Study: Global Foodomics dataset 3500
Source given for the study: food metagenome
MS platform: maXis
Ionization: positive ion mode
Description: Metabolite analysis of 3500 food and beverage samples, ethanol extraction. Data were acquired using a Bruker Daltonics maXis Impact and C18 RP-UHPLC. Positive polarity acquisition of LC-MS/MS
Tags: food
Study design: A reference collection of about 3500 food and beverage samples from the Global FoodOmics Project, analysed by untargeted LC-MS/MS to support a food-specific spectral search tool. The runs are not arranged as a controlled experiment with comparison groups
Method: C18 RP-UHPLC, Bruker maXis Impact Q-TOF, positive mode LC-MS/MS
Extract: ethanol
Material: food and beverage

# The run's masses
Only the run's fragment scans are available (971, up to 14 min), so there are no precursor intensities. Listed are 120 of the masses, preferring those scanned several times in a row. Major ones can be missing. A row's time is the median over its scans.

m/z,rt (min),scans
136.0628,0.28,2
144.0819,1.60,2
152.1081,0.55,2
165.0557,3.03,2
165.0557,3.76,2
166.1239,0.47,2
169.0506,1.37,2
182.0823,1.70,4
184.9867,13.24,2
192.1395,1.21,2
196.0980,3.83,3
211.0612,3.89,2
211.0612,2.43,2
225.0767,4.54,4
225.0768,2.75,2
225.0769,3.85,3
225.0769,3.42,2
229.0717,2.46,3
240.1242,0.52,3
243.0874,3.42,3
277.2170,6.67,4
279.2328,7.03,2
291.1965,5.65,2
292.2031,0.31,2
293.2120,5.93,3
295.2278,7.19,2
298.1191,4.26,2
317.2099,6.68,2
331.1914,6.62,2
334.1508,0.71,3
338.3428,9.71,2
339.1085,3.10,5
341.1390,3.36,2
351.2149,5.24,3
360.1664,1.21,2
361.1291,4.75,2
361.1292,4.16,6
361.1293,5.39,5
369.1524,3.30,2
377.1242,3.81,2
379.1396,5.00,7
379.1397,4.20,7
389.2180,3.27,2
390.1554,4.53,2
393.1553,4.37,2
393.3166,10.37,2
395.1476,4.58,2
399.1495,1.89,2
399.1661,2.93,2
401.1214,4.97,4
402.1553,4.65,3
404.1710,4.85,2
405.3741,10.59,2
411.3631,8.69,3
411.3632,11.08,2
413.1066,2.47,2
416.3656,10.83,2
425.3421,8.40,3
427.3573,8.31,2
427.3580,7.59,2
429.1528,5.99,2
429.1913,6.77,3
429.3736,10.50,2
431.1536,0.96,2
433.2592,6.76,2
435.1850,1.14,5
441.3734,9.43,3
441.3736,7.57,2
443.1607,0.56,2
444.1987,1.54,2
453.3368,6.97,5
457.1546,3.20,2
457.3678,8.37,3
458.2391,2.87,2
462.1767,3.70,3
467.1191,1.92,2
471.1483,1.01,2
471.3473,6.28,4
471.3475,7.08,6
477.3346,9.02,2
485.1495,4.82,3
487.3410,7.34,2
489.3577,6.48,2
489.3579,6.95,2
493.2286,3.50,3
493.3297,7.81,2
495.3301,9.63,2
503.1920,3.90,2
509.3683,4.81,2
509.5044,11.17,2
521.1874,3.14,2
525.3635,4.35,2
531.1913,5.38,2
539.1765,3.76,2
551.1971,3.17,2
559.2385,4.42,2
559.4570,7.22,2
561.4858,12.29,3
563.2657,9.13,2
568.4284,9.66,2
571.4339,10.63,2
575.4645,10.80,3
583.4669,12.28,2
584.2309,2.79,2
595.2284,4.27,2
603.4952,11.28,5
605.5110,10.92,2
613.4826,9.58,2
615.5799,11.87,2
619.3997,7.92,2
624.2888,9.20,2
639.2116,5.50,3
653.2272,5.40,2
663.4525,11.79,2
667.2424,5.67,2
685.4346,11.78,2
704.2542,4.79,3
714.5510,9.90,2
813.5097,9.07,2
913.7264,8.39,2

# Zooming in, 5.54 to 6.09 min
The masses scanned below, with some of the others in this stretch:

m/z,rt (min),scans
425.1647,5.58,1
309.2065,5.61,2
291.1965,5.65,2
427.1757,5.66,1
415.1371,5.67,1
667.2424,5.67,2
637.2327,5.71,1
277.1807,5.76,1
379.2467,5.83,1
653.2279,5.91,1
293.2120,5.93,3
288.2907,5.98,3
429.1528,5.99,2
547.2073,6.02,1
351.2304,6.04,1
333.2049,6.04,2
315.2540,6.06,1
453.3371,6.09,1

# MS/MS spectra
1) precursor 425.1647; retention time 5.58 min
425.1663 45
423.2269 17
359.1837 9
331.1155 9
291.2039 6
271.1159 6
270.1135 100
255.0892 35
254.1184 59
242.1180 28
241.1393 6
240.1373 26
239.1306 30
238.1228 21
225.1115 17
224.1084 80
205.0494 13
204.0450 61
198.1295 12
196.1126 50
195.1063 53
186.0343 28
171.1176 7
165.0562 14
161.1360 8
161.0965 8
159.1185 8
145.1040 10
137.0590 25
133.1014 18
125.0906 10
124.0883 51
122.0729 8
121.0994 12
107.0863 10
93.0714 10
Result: Fragments with one fitting formula: 171.1176 C13H15+, 159.1185 C12H15+, 133.1014 C10H13+, 107.0863 C8H11+. Ranked ion formulas (unconfirmed): C22H25N4O3S+ 0.36. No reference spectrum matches.

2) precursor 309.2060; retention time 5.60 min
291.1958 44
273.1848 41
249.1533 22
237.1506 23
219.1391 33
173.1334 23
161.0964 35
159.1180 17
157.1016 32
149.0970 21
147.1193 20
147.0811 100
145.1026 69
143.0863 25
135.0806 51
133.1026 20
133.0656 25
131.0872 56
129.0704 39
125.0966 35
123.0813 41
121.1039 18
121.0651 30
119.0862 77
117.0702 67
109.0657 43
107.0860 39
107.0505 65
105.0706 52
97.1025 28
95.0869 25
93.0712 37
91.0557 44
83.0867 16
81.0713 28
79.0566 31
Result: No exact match. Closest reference: FA 18:4+1O, CCC=CCC1C(=O)C=CC1CCCCCCCC(=O)O ([M+H-H2O]+ 275.2006), shifted by +34.0055 (+H2O2). That gives C18H29O4+. Probably two hydroxyls across a double bond; the site is not known. The formula is firmer than the structure.
Assigned peaks:
81.0713 C6H9+
91.0557 C7H7+
93.0712 C7H9+
95.0869 C7H11+
105.0706 C8H9+
107.0505 C7H7O+
107.0860 C8H11+
109.0657 C7H9O+
117.0702 C9H9+
119.0862 C9H11+
121.0651 C8H9O+
123.0813 C8H11O+
129.0704 C10H9+
131.0872 C10H11+
133.0656 C9H9O+
133.1026 C10H13+
135.0806 C9H11O+
143.0863 C11H11+
145.1026 C11H13+
147.0811 C10H11O+
149.0970 C10H13O+
157.1016 C12H13+
159.1180 C12H15+
161.0964 C11H13O+
173.1334 C13H17+
219.1391 C14H19O2+

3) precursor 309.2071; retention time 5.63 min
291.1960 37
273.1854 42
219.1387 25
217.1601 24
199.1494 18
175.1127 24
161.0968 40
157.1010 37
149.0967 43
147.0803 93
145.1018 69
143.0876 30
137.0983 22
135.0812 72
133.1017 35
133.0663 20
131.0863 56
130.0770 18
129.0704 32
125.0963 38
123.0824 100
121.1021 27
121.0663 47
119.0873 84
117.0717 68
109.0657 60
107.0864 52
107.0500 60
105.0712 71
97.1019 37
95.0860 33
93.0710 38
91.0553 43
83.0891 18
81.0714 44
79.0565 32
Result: Ion formula C18H29O4+; adduct and structure open.
Assigned peaks:
91.0553 C7H7+
93.0710 C7H9+
95.0860 C7H11+
97.1019 C7H13+
105.0712 C8H9+
107.0500 C7H7O+
107.0864 C8H11+
109.0657 C7H9O+
119.0873 C9H11+
121.0663 C8H9O+
121.1021 C9H13+
125.0963 C8H13O+
129.0704 C10H9+
131.0863 C10H11+
133.0663 C9H9O+
133.1017 C10H13+
135.0812 C9H11O+
145.1018 C11H13+
149.0967 C10H13O+
161.0968 C11H13O+
175.1127 C12H15O+
199.1494 C15H19+
217.1601 C15H21O+
219.1387 C14H19O2+
273.1854 C18H25O2+
291.1960 C18H27O3+

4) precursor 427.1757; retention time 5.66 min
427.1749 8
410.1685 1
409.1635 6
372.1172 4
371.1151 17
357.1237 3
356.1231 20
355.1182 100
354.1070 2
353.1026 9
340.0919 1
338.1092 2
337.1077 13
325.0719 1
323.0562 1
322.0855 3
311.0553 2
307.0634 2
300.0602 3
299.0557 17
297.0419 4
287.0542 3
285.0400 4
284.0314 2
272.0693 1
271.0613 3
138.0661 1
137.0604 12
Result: Ion formula C24H27O7+; adduct and structure open. Class: Benzopyrans.
Assigned peaks:
137.0604 C8H9O2+
285.0400 C15H9O6+
299.0557 C16H11O6+
337.1077 C20H17O5+
353.1026 C20H17O6+
355.1182 C20H19O6+
371.1151 C20H19O7+
427.1749 C24H27O7+ (precursor)

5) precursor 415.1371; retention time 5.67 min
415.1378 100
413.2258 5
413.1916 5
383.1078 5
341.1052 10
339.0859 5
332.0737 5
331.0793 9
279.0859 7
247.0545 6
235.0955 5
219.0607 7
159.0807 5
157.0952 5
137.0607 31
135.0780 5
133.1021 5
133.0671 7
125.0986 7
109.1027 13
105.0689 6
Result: Tentative composition C20H24NaO8+.
Assigned peaks:
109.1027 C8H13+
133.1021 C10H13+
135.0780 C7H12NaO+
137.0607 C8H9O2+
159.0807 C11H11O+
235.0955 C11H16NaO4+
279.0859 C12H16NaO6+
331.0793 C15H16NaO7+
339.0859 C17H16NaO6+
341.1052 C19H17O6+
415.1378 C20H24NaO8+ (precursor)

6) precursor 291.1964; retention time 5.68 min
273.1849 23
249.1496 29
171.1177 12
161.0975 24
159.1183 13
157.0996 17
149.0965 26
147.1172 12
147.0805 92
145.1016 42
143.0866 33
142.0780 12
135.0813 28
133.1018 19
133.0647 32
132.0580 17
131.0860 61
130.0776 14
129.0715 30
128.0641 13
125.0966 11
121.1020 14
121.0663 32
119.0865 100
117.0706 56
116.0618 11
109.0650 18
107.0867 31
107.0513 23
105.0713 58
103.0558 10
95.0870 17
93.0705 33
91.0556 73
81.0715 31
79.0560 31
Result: Ion formula C18H27O3+; adduct and structure open.
Assigned peaks:
91.0556 C7H7+
93.0705 C7H9+
95.0870 C7H11+
103.0558 C8H7+
105.0713 C8H9+
107.0867 C8H11+
109.0650 C7H9O+
116.0618 C9H8+•
117.0706 C9H9+
119.0865 C9H11+
121.0663 C8H9O+
121.1020 C9H13+
125.0966 C8H13O+
129.0715 C10H9+
131.0860 C10H11+
132.0580 C9H8O+•
133.0647 C9H9O+
133.1018 C10H13+
135.0813 C9H11O+
142.0780 C11H10+•
143.0866 C11H11+
145.1016 C11H13+
147.0805 C10H11O+
147.1172 C11H15+
149.0965 C10H13O+
159.1183 C12H15+
161.0975 C11H13O+
171.1177 C13H15+
249.1496 C15H21O3+

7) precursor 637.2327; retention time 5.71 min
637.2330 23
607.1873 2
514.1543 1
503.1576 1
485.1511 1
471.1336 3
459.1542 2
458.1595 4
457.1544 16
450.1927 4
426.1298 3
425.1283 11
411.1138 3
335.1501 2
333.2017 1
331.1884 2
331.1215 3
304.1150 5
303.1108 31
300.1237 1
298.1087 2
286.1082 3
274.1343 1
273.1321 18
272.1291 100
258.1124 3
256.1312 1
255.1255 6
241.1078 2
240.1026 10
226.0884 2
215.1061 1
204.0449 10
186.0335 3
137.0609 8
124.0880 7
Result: Tentative composition C30H36F3N4O6S+.
Possible structures for C30H35F3N4O6S [M+H]+ (probability):
CCOc1cncc(-c2cc(OC)c(CN3CCN(c4ccc(C(=O)NS(=O)(=O)CCC(F)(F)F)cc4)CC3)c(OC)c2)c1 20%
none of these 80%

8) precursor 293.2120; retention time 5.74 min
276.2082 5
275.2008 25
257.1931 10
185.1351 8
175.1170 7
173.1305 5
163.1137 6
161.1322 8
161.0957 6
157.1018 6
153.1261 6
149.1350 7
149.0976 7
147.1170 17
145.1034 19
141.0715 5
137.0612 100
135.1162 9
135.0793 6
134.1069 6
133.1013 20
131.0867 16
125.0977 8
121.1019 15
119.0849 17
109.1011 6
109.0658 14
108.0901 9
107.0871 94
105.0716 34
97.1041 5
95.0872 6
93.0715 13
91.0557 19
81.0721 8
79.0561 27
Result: Ion formula C18H29O3+; adduct and structure open. This scan alone may not settle the call.
Assigned peaks:
91.0557 C7H7+
93.0715 C7H9+
105.0716 C8H9+
107.0871 C8H11+
109.0658 C7H9O+
109.1011 C8H13+
121.1019 C9H13+
125.0977 C8H13O+
131.0867 C10H11+
133.1013 C10H13+
137.0612 C8H9O2+
141.0715 C11H9+
147.1170 C11H15+
149.0976 C10H13O+
157.1018 C12H13+
163.1137 C11H15O+

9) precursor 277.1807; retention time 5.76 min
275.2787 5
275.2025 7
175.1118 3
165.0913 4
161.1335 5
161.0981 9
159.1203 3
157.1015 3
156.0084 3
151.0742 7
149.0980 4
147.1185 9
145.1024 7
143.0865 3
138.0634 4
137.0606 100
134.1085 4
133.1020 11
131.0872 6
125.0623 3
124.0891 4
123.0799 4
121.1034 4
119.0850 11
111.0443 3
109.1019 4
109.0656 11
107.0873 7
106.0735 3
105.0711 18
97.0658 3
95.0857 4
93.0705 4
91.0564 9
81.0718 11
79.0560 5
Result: Ion formula C17H25O3+; adduct and structure open.
Assigned peaks:
93.0705 C7H9+
95.0857 C7H11+
105.0711 C8H9+
109.0656 C7H9O+
109.1019 C8H13+
131.0872 C10H11+
133.1020 C10H13+
137.0606 C8H9O2+
145.1024 C11H13+
147.1185 C11H15+
149.0980 C10H13O+
161.0981 C11H13O+
161.1335 C12H17+

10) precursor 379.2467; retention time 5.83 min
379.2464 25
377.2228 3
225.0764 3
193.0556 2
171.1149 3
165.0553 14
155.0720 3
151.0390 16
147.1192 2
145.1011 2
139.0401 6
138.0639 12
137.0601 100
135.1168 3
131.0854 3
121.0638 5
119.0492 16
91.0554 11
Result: Tentative composition C20H36NaO5+.
Possible structures for C20H36O5 [M+Na]+ (probability):
PGF1alpha (LMFA03010137), CCCCCC(O)C=CC1C(O)CC(O)C1CCCCCCC(=O)O 13%
none of these 87%
Assigned peaks:
91.0554 C7H7+
119.0492 C8H7O+
121.0638 C6H10NaO+
137.0601 C8H9O2+
139.0401 C7H7O3+
151.0390 C8H7O3+
165.0553 C9H9O3+
379.2464 C20H36NaO5+ (precursor)

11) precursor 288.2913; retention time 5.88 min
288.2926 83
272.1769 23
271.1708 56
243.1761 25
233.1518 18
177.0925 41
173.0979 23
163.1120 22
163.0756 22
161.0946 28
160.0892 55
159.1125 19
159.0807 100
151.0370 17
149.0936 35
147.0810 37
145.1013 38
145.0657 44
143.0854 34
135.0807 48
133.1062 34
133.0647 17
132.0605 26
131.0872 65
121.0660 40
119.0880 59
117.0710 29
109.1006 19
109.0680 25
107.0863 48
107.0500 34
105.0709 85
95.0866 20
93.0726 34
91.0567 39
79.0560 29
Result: Tentative composition C17H38NO2+. This scan alone may not settle the call. Some main peaks are unassigned, so the spectrum may be mixed.

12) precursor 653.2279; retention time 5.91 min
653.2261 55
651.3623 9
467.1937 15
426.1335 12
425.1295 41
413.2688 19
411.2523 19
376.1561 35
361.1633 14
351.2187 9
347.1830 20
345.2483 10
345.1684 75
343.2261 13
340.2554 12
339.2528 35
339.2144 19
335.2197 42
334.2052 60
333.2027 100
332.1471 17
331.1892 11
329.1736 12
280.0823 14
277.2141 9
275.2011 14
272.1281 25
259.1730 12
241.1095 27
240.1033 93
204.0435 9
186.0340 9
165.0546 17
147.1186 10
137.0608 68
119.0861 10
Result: Fragments with one fitting formula: 147.1186 C11H15+, 119.0861 C9H11+. No formula scored well. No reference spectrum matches.

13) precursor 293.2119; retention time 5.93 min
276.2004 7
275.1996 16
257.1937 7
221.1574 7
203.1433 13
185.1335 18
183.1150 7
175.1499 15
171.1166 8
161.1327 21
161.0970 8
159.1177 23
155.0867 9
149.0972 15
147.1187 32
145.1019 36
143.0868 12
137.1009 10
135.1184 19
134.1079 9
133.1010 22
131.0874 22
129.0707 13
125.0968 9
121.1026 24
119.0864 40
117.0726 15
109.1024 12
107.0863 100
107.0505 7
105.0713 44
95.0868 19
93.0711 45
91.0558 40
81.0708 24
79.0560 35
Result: Likely formula C18H28O3 ([M+H]+, ion C18H29O3+).
Assigned peaks:
81.0708 C6H9+
93.0711 C7H9+
95.0868 C7H11+
105.0713 C8H9+
107.0505 C7H7O+
107.0863 C8H11+
109.1024 C8H13+
119.0864 C9H11+
121.1026 C9H13+
125.0968 C8H13O+
129.0707 C10H9+
135.1184 C10H15+
143.0868 C11H11+
145.1019 C11H13+
147.1187 C11H15+
149.0972 C10H13O+
155.0867 C12H11+
159.1177 C12H15+
161.0970 C11H13O+
161.1327 C12H17+
175.1499 C13H19+
203.1433 C14H19O+

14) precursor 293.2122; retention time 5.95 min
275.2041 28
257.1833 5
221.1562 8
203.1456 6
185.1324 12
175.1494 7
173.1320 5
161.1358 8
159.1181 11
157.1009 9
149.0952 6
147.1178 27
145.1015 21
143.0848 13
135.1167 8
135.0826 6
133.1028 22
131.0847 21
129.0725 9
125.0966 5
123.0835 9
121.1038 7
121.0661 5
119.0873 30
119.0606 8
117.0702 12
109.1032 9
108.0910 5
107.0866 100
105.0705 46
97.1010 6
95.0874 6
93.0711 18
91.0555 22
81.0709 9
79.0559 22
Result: Likely formula C18H28O3 ([M+H]+, ion C18H29O3+).
Assigned peaks:
81.0709 C6H9+
91.0555 C7H7+
93.0711 C7H9+
97.1010 C7H13+
105.0705 C8H9+
107.0866 C8H11+
117.0702 C9H9+
119.0873 C9H11+
121.0661 C8H9O+
125.0966 C8H13O+
133.1028 C10H13+
145.1015 C11H13+
147.1178 C11H15+
159.1181 C12H15+
175.1494 C13H19+
221.1562 C14H21O2+

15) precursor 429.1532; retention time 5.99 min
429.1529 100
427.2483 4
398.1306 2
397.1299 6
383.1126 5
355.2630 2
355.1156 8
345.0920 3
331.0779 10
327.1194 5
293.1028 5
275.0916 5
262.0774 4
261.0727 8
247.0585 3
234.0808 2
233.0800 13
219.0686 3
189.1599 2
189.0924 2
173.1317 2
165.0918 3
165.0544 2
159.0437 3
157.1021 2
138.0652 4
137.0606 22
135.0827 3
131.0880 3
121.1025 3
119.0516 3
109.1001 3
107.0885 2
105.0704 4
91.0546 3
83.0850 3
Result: Ion formula C21H26NaO8+; adduct and structure open.
Assigned peaks:
91.0546 C7H7+
105.0704 C8H9+
121.1025 C9H13+
137.0606 C8H9O2+
157.1021 C12H13+
165.0918 C10H13O2+
189.0924 C12H13O2+
233.0800 C11H14NaO4+
247.0585 C11H12NaO5+
275.0916 C13H16NaO5+
355.1156 C18H20NaO6+
383.1126 C19H20NaO7+
397.1299 C20H22NaO7+
429.1529 C21H26NaO8+ (precursor)

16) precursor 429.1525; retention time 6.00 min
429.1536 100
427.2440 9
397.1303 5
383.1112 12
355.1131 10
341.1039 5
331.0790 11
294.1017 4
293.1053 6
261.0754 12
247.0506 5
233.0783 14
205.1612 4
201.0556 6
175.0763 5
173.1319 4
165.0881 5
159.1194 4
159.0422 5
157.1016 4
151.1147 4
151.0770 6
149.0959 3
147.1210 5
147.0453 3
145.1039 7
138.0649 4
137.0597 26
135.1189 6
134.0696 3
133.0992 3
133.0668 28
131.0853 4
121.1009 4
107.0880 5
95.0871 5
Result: Ion formula C21H26NaO8+; adduct and structure open. This scan alone may not settle the call.

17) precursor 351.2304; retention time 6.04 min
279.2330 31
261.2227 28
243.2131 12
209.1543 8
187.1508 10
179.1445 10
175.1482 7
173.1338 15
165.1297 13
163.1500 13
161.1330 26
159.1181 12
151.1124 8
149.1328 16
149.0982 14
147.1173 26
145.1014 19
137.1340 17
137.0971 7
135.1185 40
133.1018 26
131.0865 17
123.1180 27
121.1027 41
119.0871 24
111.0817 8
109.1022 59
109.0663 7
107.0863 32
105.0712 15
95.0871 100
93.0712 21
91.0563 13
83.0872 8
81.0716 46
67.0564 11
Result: Fragments with one fitting formula: 173.1338 C13H17+, 163.1500 C12H19+, 161.1330 C12H17+, 159.1181 C12H15+, 149.1328 C11H17+, 147.1173 C11H15+, 145.1014 C11H13+, 137.1340 C10H17+, 137.0971 C9H13O+, 135.1185 C10H15+, 133.1018 C10H13+, 131.0865 C10H11+, 123.1180 C9H15+, 121.1027 C9H13+, 119.0871 C9H11+, 111.0817 C7H11O+, 109.1022 C8H13+, 109.0663 C7H9O+, 107.0863 C8H11+, 105.0712 C8H9+, 93.0712 C7H9+. No formula scored well. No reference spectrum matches.

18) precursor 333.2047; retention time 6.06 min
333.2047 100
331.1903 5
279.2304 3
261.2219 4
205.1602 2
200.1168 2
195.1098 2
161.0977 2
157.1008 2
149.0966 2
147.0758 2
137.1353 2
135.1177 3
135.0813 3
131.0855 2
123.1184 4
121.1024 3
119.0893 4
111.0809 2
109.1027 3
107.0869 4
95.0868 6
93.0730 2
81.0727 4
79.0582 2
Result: Tentative composition C18H30NaO4+.
Assigned peaks:
95.0868 C7H11+
107.0869 C8H11+
109.1027 C8H13+
111.0809 C7H11O+
121.1024 C9H13+
123.1184 C9H15+
131.0855 C10H11+
135.0813 C9H11O+
135.1177 C10H15+
149.0966 C10H13O+
161.0977 C11H13O+
205.1602 C14H21O+
333.2047 C18H30NaO4+ (precursor)

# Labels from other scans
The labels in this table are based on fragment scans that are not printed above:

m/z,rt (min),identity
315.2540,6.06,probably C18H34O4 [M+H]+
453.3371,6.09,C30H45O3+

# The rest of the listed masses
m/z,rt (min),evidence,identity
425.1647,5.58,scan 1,not assigned
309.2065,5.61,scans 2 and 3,C18H29O4+
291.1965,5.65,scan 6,C18H27O3+
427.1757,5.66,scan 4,C24H27O7+
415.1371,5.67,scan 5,tentatively C20H24NaO8+
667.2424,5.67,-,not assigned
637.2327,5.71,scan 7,tentatively C30H36F3N4O6S+
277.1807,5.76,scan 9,C17H25O3+
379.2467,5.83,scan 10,tentatively C20H36NaO5+
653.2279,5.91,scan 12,not assigned
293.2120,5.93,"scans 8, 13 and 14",probably C18H28O3 [M+H]+
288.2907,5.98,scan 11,tentatively C17H38NO2+ (the spectrum may be mixed)
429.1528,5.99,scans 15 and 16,C21H26NaO8+
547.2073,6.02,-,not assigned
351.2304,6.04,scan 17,not assigned
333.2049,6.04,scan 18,tentatively C18H30NaO4+